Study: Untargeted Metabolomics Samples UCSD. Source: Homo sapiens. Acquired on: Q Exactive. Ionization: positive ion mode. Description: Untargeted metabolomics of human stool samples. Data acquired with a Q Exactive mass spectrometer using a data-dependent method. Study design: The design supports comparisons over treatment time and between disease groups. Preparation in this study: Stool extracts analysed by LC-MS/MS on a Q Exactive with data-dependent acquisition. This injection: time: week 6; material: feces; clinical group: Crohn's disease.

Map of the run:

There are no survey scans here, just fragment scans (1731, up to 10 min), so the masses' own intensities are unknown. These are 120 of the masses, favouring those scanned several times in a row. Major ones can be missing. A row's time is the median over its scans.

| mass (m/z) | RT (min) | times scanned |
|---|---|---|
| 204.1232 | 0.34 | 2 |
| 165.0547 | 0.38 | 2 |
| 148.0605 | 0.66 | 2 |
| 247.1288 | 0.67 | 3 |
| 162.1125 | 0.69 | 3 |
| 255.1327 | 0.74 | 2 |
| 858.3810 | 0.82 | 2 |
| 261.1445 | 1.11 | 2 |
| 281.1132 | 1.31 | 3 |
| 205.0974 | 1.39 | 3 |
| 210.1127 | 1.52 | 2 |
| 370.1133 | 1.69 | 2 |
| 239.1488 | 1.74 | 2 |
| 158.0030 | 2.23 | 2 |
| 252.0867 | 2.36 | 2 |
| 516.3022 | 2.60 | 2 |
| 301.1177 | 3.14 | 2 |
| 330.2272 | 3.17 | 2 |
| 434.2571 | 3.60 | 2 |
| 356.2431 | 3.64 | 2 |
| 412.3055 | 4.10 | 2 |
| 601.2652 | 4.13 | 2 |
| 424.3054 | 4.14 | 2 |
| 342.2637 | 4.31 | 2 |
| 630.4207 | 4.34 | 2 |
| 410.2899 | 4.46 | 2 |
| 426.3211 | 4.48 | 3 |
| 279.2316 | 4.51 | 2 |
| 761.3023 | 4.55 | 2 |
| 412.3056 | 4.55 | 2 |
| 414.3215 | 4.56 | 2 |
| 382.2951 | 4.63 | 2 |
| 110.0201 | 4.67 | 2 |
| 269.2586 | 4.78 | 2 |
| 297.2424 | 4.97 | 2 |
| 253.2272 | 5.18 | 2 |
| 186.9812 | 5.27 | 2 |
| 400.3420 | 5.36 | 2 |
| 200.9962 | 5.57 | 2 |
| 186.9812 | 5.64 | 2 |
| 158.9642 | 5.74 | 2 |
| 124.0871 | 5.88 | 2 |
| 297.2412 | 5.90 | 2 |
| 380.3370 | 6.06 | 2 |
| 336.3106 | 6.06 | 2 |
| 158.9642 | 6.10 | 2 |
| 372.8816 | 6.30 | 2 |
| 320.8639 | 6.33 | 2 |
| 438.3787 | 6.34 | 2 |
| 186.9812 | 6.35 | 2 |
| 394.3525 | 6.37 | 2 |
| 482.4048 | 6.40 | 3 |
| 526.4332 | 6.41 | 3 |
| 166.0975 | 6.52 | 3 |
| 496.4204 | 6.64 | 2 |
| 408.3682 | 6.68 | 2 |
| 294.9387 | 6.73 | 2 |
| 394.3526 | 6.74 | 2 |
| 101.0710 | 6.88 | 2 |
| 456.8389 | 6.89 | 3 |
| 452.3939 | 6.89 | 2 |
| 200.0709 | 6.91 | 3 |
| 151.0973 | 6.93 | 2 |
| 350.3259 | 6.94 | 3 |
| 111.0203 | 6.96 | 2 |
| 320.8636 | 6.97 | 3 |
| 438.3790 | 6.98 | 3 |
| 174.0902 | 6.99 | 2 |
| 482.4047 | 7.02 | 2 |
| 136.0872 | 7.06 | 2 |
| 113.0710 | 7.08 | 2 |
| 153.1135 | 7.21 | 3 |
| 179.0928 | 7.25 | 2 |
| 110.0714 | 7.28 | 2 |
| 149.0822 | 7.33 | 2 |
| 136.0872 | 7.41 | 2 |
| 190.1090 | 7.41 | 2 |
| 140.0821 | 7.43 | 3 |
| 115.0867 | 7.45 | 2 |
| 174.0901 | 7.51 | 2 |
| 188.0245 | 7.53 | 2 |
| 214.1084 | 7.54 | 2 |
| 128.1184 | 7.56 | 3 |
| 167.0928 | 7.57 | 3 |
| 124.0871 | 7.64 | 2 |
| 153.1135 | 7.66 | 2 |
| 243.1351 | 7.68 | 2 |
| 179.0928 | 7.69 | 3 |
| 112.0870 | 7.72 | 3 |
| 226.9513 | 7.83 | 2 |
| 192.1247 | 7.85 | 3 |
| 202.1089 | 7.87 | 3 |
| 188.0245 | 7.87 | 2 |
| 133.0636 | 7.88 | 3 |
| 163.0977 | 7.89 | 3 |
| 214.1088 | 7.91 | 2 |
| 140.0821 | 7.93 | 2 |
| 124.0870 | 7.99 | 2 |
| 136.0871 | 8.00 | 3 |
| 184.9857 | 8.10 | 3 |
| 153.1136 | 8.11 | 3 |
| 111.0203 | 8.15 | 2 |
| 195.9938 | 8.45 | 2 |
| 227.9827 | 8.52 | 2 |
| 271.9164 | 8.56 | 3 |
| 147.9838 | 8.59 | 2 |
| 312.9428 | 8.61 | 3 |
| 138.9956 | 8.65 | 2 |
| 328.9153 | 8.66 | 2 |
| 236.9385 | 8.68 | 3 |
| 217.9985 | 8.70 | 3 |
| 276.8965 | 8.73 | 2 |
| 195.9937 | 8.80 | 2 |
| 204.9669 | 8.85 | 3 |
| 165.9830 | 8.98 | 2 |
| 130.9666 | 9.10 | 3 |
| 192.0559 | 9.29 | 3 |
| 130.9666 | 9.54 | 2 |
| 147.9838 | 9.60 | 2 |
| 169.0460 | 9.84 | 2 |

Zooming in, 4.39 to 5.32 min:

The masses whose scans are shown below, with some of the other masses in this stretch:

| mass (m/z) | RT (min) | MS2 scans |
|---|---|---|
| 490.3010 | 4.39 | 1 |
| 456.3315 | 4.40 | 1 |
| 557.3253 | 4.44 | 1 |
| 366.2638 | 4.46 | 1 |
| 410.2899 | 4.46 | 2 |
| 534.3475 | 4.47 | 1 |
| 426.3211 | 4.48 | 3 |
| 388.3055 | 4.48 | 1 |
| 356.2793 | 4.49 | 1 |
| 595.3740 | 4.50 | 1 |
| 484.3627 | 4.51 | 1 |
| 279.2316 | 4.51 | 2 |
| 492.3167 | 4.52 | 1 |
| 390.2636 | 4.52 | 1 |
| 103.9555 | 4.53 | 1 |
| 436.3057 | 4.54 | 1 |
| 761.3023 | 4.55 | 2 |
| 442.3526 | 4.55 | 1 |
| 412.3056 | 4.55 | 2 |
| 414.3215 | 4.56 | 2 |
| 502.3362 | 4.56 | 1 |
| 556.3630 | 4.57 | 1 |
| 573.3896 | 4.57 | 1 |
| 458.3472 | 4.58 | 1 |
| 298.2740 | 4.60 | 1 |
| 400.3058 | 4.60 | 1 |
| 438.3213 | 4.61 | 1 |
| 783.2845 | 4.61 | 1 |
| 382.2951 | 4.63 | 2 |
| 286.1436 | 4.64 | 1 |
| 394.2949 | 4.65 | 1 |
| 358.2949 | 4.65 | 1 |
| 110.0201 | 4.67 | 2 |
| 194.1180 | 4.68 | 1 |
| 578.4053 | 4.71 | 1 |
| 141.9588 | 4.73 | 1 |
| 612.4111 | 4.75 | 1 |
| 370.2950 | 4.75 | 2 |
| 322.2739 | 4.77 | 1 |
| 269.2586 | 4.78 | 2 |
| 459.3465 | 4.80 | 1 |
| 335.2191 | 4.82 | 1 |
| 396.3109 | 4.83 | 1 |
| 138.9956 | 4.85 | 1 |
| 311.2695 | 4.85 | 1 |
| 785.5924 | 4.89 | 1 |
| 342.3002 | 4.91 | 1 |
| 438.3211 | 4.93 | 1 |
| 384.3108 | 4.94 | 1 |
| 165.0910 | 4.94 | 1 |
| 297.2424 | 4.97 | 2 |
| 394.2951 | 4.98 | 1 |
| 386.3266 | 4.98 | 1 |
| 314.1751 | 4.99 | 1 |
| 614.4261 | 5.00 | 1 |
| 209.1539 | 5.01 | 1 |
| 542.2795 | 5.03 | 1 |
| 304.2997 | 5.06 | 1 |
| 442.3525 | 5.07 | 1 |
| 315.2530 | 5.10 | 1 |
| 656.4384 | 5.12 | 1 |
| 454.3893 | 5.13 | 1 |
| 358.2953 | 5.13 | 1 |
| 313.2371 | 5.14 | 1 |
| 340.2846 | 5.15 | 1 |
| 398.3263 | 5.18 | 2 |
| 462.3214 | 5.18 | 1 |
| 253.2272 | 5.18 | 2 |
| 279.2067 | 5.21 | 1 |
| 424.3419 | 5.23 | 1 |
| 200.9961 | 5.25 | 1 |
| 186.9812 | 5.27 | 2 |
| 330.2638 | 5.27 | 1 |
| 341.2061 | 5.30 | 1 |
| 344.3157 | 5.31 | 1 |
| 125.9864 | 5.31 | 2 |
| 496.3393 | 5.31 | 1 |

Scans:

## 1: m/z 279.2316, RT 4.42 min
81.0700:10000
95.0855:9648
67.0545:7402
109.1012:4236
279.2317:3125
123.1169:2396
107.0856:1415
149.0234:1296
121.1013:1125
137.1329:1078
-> The ion is C18H31O2+.
Assigned peaks:
67.0545: C5H7+
81.0700: C6H9+
95.0855: C7H11+
107.0856: C8H11+
109.1012: C8H13+
121.1013: C9H13+
123.1169: C9H15+
137.1329: C10H17+
279.2317: C18H31O2+ precursor

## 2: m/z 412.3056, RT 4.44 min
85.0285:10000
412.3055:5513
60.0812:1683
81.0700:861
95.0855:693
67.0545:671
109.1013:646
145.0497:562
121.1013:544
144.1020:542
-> acylcarnitine; CAR 16:2;O; C23H41NO5; [M+H]+.
Assigned peaks:
60.0812: C3H10N+
67.0545: C5H7+
81.0700: C6H9+
85.0285: C4H5O2+
95.0855: C7H11+
109.1013: C8H13+
121.1013: C9H13+
144.1020: C7H14NO2+
145.0497: C6H9O4+
412.3055: C23H42NO5+ precursor

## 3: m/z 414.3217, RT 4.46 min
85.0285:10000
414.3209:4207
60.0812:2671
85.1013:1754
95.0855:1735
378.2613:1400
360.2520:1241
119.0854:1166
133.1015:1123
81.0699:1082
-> Level 3: CAR 16:1;O | C23H43NO5 | [M+H]+.
Assigned peaks:
60.0812: C3H10N+
81.0699: C6H9+
85.0285: C4H5O2+
85.1013: C6H13+
95.0855: C7H11+
119.0854: C9H11+
133.1015: C10H13+
414.3209: C23H44NO5+ precursor

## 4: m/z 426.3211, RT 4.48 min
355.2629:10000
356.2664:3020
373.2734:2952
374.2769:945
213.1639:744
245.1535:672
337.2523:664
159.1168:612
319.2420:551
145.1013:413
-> [M+NH4]+ of cholic acid (C24H40O5); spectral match. CC(CCC(=O)O)C1CCC2C3C(O)CC4CC(O)CCC4(C)C3CC(O)C12C. Compound class: Lipids and lipid-like molecules / Steroids and steroid derivatives.
Assigned peaks:
145.1013: C11H13+
159.1168: C12H15+
213.1639: C16H21+
337.2523: C24H33O+
355.2629: C24H35O2+
373.2734: C24H37O3+

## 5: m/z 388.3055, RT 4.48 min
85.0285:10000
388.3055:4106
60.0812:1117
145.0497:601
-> Lipid: CAR 14:0;O (C21H41NO5, [M+H]+).
Assigned peaks:
60.0812: C3H10N+
85.0285: C4H5O2+
145.0497: C6H9O4+
388.3055: C21H42NO5+ precursor

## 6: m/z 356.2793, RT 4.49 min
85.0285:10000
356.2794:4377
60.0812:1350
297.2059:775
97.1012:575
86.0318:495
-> Lipid: CAR 13:1 (C20H37NO4, [M+H]+).
Assigned peaks:
60.0812: C3H10N+
85.0285: C4H5O2+
97.1012: C7H13+
297.2059: C17H29O4+
356.2794: C20H38NO4+ precursor

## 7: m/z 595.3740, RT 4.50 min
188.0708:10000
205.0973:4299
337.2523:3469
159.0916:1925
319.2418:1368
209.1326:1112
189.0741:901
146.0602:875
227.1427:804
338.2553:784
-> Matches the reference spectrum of Trp-CA. Formula C35H50N2O6, ion [M+H]+, structure CC(CCC(=O)NC(Cc1c[nH]c2ccccc12)C(=O)O)C1CCC2C3C(O)CC4CC(O)CCC4(C)C3CC(O)C12C.
Assigned peaks:
146.0602: C9H8NO+
159.0916: C10H11N2+ tryptophan immonium
188.0708: C11H10NO2+
205.0973: C11H13N2O2+
209.1326: C16H17+
227.1427: C16H19O+
319.2418: C24H31+
337.2523: C24H33O+

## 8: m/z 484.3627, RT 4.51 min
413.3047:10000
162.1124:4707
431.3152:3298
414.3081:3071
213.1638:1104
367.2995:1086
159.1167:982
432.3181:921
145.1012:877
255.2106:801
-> The ion is C27H50NO6+. Likely class: Steroids and steroid derivatives.
Assigned peaks:
145.1012: C11H13+
159.1167: C12H15+
162.1124: C7H16NO3+
213.1638: C16H21+
255.2106: C19H27+
367.2995: C26H39O+
413.3047: C27H41O3+
431.3152: C27H43O4+

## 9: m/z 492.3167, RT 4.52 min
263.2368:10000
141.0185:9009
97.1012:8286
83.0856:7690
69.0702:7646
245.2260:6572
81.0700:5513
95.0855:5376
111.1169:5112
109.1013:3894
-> C24H46NO9+; most likely C24H42O9 as [M+NH4]+. No structure assigned. Likely class: Fatty Acyls.
Assigned peaks:
69.0702: C5H9+
81.0700: C6H9+
83.0856: C6H11+
95.0855: C7H11+
97.1012: C7H13+
109.1013: C8H13+
111.1169: C8H15+
141.0185: C6H5O4+
245.2260: C18H29+
263.2368: C18H31O+
Candidates for C24H42O9 [M+NH4]+, with the chance of each:
CCCCCCC(CC=CCCCCCCCC(=O)O)OC1OC(C(=O)O)C(O)C(O)C1O (in silico) 8%
CCCCCCCCC=CC(CCCCCCC(=O)O)OC1OC(C(=O)O)C(O)C(O)C1O (in silico) 3%
other 89%

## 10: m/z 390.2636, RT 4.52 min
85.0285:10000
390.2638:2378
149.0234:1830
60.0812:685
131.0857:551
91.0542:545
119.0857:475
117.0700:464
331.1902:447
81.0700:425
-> The ion is C23H36NO4+. Likely class: Fatty Acyls.
Assigned peaks:
60.0812: C3H10N+
81.0700: C6H9+
85.0285: C4H5O2+
91.0542: C7H7+
117.0700: C9H9+
119.0857: C9H11+
131.0857: C10H11+
149.0234: C8H5O3+
331.1902: C20H27O4+
390.2638: C23H36NO4+ precursor

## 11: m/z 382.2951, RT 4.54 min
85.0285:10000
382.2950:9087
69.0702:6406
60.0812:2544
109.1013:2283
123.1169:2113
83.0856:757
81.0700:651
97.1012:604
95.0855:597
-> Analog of CAR 18:2; mass difference -42.0470, -C3H6. Ion C22H40NO4+, neutral C22H39NO4. Probably C3H6 fewer (shorter chain); the site is not known. The link is tentative.
Assigned peaks:
60.0812: C3H10N+
69.0702: C5H9+
81.0700: C6H9+
83.0856: C6H11+
85.0285: C4H5O2+
95.0855: C7H11+
97.1012: C7H13+
109.1013: C8H13+
123.1169: C9H15+
382.2950: C22H40NO4+ precursor

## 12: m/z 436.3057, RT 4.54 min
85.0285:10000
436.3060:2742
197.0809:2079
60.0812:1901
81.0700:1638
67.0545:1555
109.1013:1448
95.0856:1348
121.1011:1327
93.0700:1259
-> Lipid: CAR 18:4;O (C25H41NO5, [M+H]+).
Assigned peaks:
60.0812: C3H10N+
67.0545: C5H7+
81.0700: C6H9+
85.0285: C4H5O2+
93.0700: C7H9+
95.0856: C7H11+
109.1013: C8H13+
121.1011: C9H13+
197.0809: C10H13O4+
436.3060: C25H42NO5+ precursor

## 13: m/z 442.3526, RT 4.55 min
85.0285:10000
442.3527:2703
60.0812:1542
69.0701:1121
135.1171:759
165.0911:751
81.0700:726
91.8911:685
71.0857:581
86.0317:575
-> Lipid: CAR 18:1;O (C25H47NO5, [M+H]+). Only the carbons, unsaturation and extra oxygens of the chain are known.
Assigned peaks:
60.0812: C3H10N+
69.0701: C5H9+
71.0857: C5H11+
81.0700: C6H9+
85.0285: C4H5O2+
135.1171: C10H15+
165.0911: C10H13O2+
442.3527: C25H48NO5+ precursor

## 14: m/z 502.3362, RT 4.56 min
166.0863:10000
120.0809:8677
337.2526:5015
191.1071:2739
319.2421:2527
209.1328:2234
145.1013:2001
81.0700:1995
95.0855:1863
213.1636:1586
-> Ion formula probably C26H48NO8+. This scan alone may not settle the call.
Assigned peaks:
81.0700: C6H9+
95.0855: C7H11+
145.1013: C11H13+
166.0863: C9H12NO2+
191.1071: C12H15O2+
209.1328: C16H17+
213.1636: C16H21+
337.2526: C24H33O+

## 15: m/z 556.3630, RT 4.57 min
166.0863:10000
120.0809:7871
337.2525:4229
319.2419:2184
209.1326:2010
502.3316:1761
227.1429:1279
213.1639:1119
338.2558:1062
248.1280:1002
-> Level 2: Phe-CA | C33H49NO6 | [M+H]+ | CC(CCC(=O)NC(Cc1ccccc1)C(=O)O)C1CCC2C3C(O)CC4CC(O)CCC4(C)C3CC(O)C12C.
Assigned peaks:
120.0809: C8H10N+ phenylalanine immonium
166.0863: C9H12NO2+
209.1326: C16H17+
213.1639: C16H21+
227.1429: C16H19O+
248.1280: C14H18NO3+
319.2419: C24H31+
337.2525: C24H33O+
502.3316: C33H44NO3+

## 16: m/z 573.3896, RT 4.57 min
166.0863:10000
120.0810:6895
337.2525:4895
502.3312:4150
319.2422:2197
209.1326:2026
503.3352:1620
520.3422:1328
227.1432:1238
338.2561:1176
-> Appears at about the same time as scan 15, and the two masses fit one molecule, C33H49NO6, as [M+H]+ there and [M+NH4]+ here. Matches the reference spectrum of Phe-CA. Formula C33H49NO6, ion [M+NH4]+, structure C1C(O)CCC2(C)C1CC(O)C1C2CC(O)C2(C)C(C(C)CCC(=O)NC(Cc3ccccc3)C(=O)O)CCC12.
Assigned peaks:
120.0810: C8H10N+ phenylalanine immonium
166.0863: C9H12NO2+
209.1326: C16H17+
227.1432: C16H19O+
319.2422: C24H31+
337.2525: C24H33O+
502.3312: C33H44NO3+
520.3422: C33H46NO4+

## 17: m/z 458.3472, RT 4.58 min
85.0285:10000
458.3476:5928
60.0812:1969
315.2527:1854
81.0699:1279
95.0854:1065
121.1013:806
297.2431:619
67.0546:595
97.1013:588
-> CAR 18:1;O2, C25H47NO6, [M+H]+; acylcarnitine by its class-specific fragments.
Assigned peaks:
60.0812: C3H10N+
67.0546: C5H7+
81.0699: C6H9+
85.0285: C4H5O2+
95.0854: C7H11+
97.1013: C7H13+
121.1013: C9H13+
297.2431: C18H33O3+
315.2527: C18H35O4+
458.3476: C25H48NO6+ precursor

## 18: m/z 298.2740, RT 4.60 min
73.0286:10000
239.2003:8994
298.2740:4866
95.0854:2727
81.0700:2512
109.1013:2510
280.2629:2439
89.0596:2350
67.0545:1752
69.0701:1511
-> The ion is C18H36NO2+.
Assigned peaks:
67.0545: C5H7+
69.0701: C5H9+
73.0286: C3H5O2+
81.0700: C6H9+
95.0854: C7H11+
109.1013: C8H13+
239.2003: C15H27O2+
280.2629: C18H34NO+
298.2740: C18H36NO2+ precursor

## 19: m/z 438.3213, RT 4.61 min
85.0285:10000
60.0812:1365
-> [M+H]+ of CAR 18:3;O, C25H43NO5 (rule-based lipid annotation).
Assigned peaks:
60.0812: C3H10N+
85.0285: C4H5O2+

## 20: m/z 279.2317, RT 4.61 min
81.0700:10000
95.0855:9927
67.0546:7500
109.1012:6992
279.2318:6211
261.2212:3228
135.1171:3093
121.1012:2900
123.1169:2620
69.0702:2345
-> The ion is C18H31O2+. Likely class: Fatty Acyls.
Assigned peaks:
67.0546: C5H7+
69.0702: C5H9+
81.0700: C6H9+
95.0855: C7H11+
109.1012: C8H13+
121.1012: C9H13+
123.1169: C9H15+
135.1171: C10H15+
261.2212: C18H29O+
279.2318: C18H31O2+ precursor

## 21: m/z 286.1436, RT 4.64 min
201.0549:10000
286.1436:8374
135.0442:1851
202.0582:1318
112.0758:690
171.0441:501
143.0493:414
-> Putatively Piperine (C17H19NO3, [M+H]+): O=C(C=CC=Cc1ccc2c(c1)OCO2)N1CCCCC1. (Alkaloids and derivatives).
Assigned peaks:
112.0758: C6H10NO+
135.0442: C8H7O2+
143.0493: C10H7O+
171.0441: C11H7O2+
201.0549: C12H9O3+
286.1436: C17H20NO3+ precursor

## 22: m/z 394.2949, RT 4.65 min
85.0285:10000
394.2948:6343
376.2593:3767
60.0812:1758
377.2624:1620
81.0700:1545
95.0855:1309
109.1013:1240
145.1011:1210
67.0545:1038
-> The ion is C23H40NO4+. Likely class: Fatty Acyls.
Assigned peaks:
60.0812: C3H10N+
67.0545: C5H7+
81.0700: C6H9+
85.0285: C4H5O2+
95.0855: C7H11+
109.1013: C8H13+
145.1011: C11H13+
394.2948: C23H40NO4+ precursor

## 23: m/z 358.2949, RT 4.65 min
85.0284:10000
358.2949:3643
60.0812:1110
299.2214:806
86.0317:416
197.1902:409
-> Fragments are those of a acylcarnitine. Mass fits CAR 13:0, C20H39NO4, as [M+H]+.
Assigned peaks:
60.0812: C3H10N+
85.0284: C4H5O2+
197.1902: C13H25O+
299.2214: C17H31O4+
358.2949: C20H40NO4+ precursor

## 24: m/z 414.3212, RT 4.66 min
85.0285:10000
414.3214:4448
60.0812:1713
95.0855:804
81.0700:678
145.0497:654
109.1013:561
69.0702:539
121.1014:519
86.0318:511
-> acylcarnitine; CAR 16:1;O; C23H43NO5; [M+H]+.
Assigned peaks:
60.0812: C3H10N+
69.0702: C5H9+
81.0700: C6H9+
85.0285: C4H5O2+
95.0855: C7H11+
109.1013: C8H13+
121.1014: C9H13+
145.0497: C6H9O4+
414.3214: C23H44NO5+ precursor

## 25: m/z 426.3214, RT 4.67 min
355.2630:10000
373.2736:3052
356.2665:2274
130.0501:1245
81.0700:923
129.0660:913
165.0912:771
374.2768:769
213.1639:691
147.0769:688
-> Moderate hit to cholic acid, CC(CCC(=O)O)C1CCC2C3C(O)CC4CC(O)CCC4(C)C3CC(O)C12C; C24H40O5 as [M+NH4]+. The formula is firmer than the structure.
Assigned peaks:
81.0700: C6H9+
213.1639: C16H21+
355.2630: C24H35O2+
373.2736: C24H37O3+

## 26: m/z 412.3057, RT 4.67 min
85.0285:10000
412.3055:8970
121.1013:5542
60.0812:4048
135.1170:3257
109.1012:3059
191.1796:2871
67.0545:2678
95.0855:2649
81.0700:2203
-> acylcarnitine; CAR 16:2;O; C23H41NO5; [M+H]+.
Assigned peaks:
60.0812: C3H10N+
67.0545: C5H7+
81.0700: C6H9+
85.0285: C4H5O2+
95.0855: C7H11+
109.1012: C8H13+
121.1013: C9H13+
135.1170: C10H15+
191.1796: C14H23+
412.3055: C23H42NO5+ precursor

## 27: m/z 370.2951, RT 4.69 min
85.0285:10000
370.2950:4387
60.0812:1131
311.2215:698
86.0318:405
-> Lipid: CAR 14:1 (C21H39NO4, [M+H]+).
Assigned peaks:
60.0812: C3H10N+
85.0285: C4H5O2+
311.2215: C18H31O4+
370.2950: C21H40NO4+ precursor

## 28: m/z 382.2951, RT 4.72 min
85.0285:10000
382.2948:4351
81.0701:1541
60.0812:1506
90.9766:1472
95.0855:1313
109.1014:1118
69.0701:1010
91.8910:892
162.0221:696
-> CAR 15:2, C22H39NO4, [M+H]+; acylcarnitine by its class-specific fragments. The chain is known only by its carbons and double bonds.
Assigned peaks:
60.0812: C3H10N+
69.0701: C5H9+
81.0701: C6H9+
85.0285: C4H5O2+
95.0855: C7H11+
109.1014: C8H13+
382.2948: C22H40NO4+ precursor

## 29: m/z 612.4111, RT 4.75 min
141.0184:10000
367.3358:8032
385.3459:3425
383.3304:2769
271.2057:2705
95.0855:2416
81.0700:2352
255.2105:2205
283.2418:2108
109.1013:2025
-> Low-mass fragments fit 141.0184 C6H5O4+, 109.1013 C8H13+, 95.0855 C7H11+, 81.0700 C6H9+. No formula scored well. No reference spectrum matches.

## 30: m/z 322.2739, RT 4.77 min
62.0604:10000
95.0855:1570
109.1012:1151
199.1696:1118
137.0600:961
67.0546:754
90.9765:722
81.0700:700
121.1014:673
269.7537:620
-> Fragments are those of a N-acylethanolamine. Mass fits NAE 18:3, C20H35NO2, as [M+H]+.
Assigned peaks:
62.0604: C2H8NO+
67.0546: C5H7+
81.0700: C6H9+
95.0855: C7H11+
109.1012: C8H13+
121.1014: C9H13+
137.0600: C8H9O2+
199.1696: C12H23O2+

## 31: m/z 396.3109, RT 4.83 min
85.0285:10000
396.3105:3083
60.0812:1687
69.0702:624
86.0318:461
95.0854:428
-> acylcarnitine; CAR 16:2; C23H41NO4; [M+H]+.
Assigned peaks:
60.0812: C3H10N+
69.0702: C5H9+
85.0285: C4H5O2+
95.0854: C7H11+
396.3105: C23H42NO4+ precursor

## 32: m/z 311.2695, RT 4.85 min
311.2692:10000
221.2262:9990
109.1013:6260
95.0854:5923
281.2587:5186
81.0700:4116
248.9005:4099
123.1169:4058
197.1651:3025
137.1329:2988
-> The ion is C18H35N2O2+.
Assigned peaks:
81.0700: C6H9+
95.0854: C7H11+
109.1013: C8H13+
123.1169: C9H15+
137.1329: C10H17+
197.1651: C11H21N2O+
221.2262: C16H29+
281.2587: C17H33N2O+
311.2692: C18H35N2O2+ precursor

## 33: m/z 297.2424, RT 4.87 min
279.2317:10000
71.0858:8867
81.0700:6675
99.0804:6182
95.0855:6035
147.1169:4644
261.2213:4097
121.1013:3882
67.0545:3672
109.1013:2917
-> The ion is C18H33O3+.
Assigned peaks:
67.0545: C5H7+
71.0858: C5H11+
81.0700: C6H9+
95.0855: C7H11+
99.0804: C6H11O+
109.1013: C8H13+
121.1013: C9H13+
147.1169: C11H15+
261.2213: C18H29O+
279.2317: C18H31O2+

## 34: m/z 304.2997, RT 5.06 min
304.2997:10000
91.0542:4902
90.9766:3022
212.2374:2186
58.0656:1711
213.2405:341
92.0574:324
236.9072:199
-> Benzododecinium, CCCCCCCCCCCC[N+](C)(C)Cc1ccccc1 or a close isomer (C21H38N, [M]+). Likely class: Benzene and substituted derivatives.
Assigned peaks:
58.0656: C3H8N+
91.0542: C7H7+
212.2374: C14H30N+
304.2997: C21H38N+ precursor

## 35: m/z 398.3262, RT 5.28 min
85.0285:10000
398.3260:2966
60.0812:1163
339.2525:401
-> Lipid: CAR 16:1 (C23H43NO4, [M+H]+). Double-bond position and branching are not determined.
Assigned peaks:
60.0812: C3H10N+
85.0285: C4H5O2+
339.2525: C20H35O4+
398.3260: C23H44NO4+ precursor

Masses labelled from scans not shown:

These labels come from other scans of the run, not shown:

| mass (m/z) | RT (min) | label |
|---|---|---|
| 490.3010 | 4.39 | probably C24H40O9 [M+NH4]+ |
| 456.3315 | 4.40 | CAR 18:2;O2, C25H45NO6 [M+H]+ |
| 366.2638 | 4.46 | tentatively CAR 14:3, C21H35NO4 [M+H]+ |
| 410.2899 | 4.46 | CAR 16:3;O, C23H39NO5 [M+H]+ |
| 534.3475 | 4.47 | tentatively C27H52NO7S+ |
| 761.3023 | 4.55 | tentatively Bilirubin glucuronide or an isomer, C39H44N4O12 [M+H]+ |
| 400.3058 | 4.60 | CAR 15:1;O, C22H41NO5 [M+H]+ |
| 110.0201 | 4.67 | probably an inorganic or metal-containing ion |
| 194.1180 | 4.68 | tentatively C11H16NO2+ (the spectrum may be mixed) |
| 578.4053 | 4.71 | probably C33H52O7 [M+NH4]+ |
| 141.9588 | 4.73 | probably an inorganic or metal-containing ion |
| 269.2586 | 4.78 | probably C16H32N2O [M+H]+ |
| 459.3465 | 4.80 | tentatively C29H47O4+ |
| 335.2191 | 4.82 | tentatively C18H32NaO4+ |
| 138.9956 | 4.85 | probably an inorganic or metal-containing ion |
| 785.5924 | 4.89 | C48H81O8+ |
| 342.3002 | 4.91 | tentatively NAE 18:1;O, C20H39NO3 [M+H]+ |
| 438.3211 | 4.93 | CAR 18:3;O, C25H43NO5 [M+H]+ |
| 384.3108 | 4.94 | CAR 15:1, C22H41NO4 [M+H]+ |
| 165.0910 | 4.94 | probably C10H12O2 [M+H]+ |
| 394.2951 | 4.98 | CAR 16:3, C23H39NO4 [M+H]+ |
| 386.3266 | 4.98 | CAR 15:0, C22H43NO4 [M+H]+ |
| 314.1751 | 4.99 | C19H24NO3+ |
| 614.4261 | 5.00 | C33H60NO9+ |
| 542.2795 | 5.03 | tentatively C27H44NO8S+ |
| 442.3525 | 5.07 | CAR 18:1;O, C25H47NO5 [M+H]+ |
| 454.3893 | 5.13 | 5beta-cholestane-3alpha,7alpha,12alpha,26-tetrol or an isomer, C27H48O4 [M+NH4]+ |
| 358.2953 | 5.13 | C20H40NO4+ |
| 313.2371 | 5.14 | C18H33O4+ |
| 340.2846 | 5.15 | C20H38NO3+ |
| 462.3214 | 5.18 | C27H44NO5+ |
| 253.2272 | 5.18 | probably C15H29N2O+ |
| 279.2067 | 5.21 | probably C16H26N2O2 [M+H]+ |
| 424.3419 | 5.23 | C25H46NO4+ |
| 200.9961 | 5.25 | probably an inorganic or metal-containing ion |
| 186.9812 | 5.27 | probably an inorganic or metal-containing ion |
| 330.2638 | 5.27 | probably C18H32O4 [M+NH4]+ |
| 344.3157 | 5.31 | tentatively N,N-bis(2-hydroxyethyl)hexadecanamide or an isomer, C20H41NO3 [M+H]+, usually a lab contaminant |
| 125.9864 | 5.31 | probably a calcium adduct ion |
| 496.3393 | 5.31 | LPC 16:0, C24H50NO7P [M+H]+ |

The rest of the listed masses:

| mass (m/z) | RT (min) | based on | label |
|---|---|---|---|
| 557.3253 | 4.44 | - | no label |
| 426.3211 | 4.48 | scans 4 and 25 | putatively cholic acid, C24H40O5 [M+NH4]+ |
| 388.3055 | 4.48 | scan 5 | CAR 14:0;O, C21H41NO5 [M+H]+ |
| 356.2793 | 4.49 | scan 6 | CAR 13:1, C20H37NO4 [M+H]+ |
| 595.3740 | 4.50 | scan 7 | putatively Trp-CA, C35H50N2O6 [M+H]+ |
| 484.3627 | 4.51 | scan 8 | C27H50NO6+ |
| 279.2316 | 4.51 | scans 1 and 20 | C18H31O2+ |
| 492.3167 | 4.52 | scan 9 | probably C24H42O9 [M+NH4]+ |
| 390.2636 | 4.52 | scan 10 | C23H36NO4+ |
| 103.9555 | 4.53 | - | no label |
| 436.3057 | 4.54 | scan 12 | CAR 18:4;O, C25H41NO5 [M+H]+ |
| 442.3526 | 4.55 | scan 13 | CAR 18:1;O, C25H47NO5 [M+H]+ |
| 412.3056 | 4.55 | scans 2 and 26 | CAR 16:2;O, C23H41NO5 [M+H]+ |
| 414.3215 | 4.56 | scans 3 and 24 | CAR 16:1;O, C23H43NO5 [M+H]+ |
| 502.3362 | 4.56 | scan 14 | tentatively C26H48NO8+ |
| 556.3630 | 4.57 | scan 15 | putatively Phe-CA, C33H49NO6 [M+H]+ |
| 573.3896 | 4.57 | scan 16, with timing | probably [M+NH4]+ of the molecule that gives 556.3630 (putatively Phe-CA) |
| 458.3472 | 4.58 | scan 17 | CAR 18:1;O2, C25H47NO6 [M+H]+ |
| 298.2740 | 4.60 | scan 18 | C18H36NO2+ |
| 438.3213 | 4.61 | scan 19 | CAR 18:3;O, C25H43NO5 [M+H]+ |
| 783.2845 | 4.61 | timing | probably [M+Na]+ of the molecule that gives 761.3023 (tentatively Bilirubin glucuronide or an isomer) |
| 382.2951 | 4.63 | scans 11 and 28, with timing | CAR 15:2, C22H39NO4 [M+H]+, though it may just be [M+H-H2O]+ of the molecule that gives 400.3058 (CAR 15:1;O) |
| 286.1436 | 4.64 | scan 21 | putatively Piperine, C17H19NO3 [M+H]+ |
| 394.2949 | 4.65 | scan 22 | C23H40NO4+ |
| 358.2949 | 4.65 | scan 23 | CAR 13:0, C20H39NO4 [M+H]+ |
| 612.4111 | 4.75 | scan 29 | no label |
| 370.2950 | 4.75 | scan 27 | CAR 14:1, C21H39NO4 [M+H]+ |
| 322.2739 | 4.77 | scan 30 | NAE 18:3, C20H35NO2 [M+H]+ |
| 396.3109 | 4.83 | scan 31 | CAR 16:2, C23H41NO4 [M+H]+ |
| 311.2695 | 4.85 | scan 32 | C18H35N2O2+ |
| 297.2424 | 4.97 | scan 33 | C18H33O3+ |
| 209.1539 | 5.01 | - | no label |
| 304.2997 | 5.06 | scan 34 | Benzododecinium or an isomer, C21H38N [M]+, usually a lab contaminant |
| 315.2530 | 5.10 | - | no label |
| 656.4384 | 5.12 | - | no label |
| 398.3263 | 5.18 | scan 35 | CAR 16:1, C23H43NO4 [M+H]+ |
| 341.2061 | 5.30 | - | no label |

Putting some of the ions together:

- At 4.55 min, 2 masses probably come from one molecule, tentatively Bilirubin glucuronide or an isomer (C39H44N4O12): 761.3023 [M+H]+ and 783.2845 [M+Na]+.
- At 4.57 min, 2 masses probably come from one molecule, putatively Phe-CA (C33H49NO6): 556.3630 [M+H]+ and 573.3896 [M+NH4]+.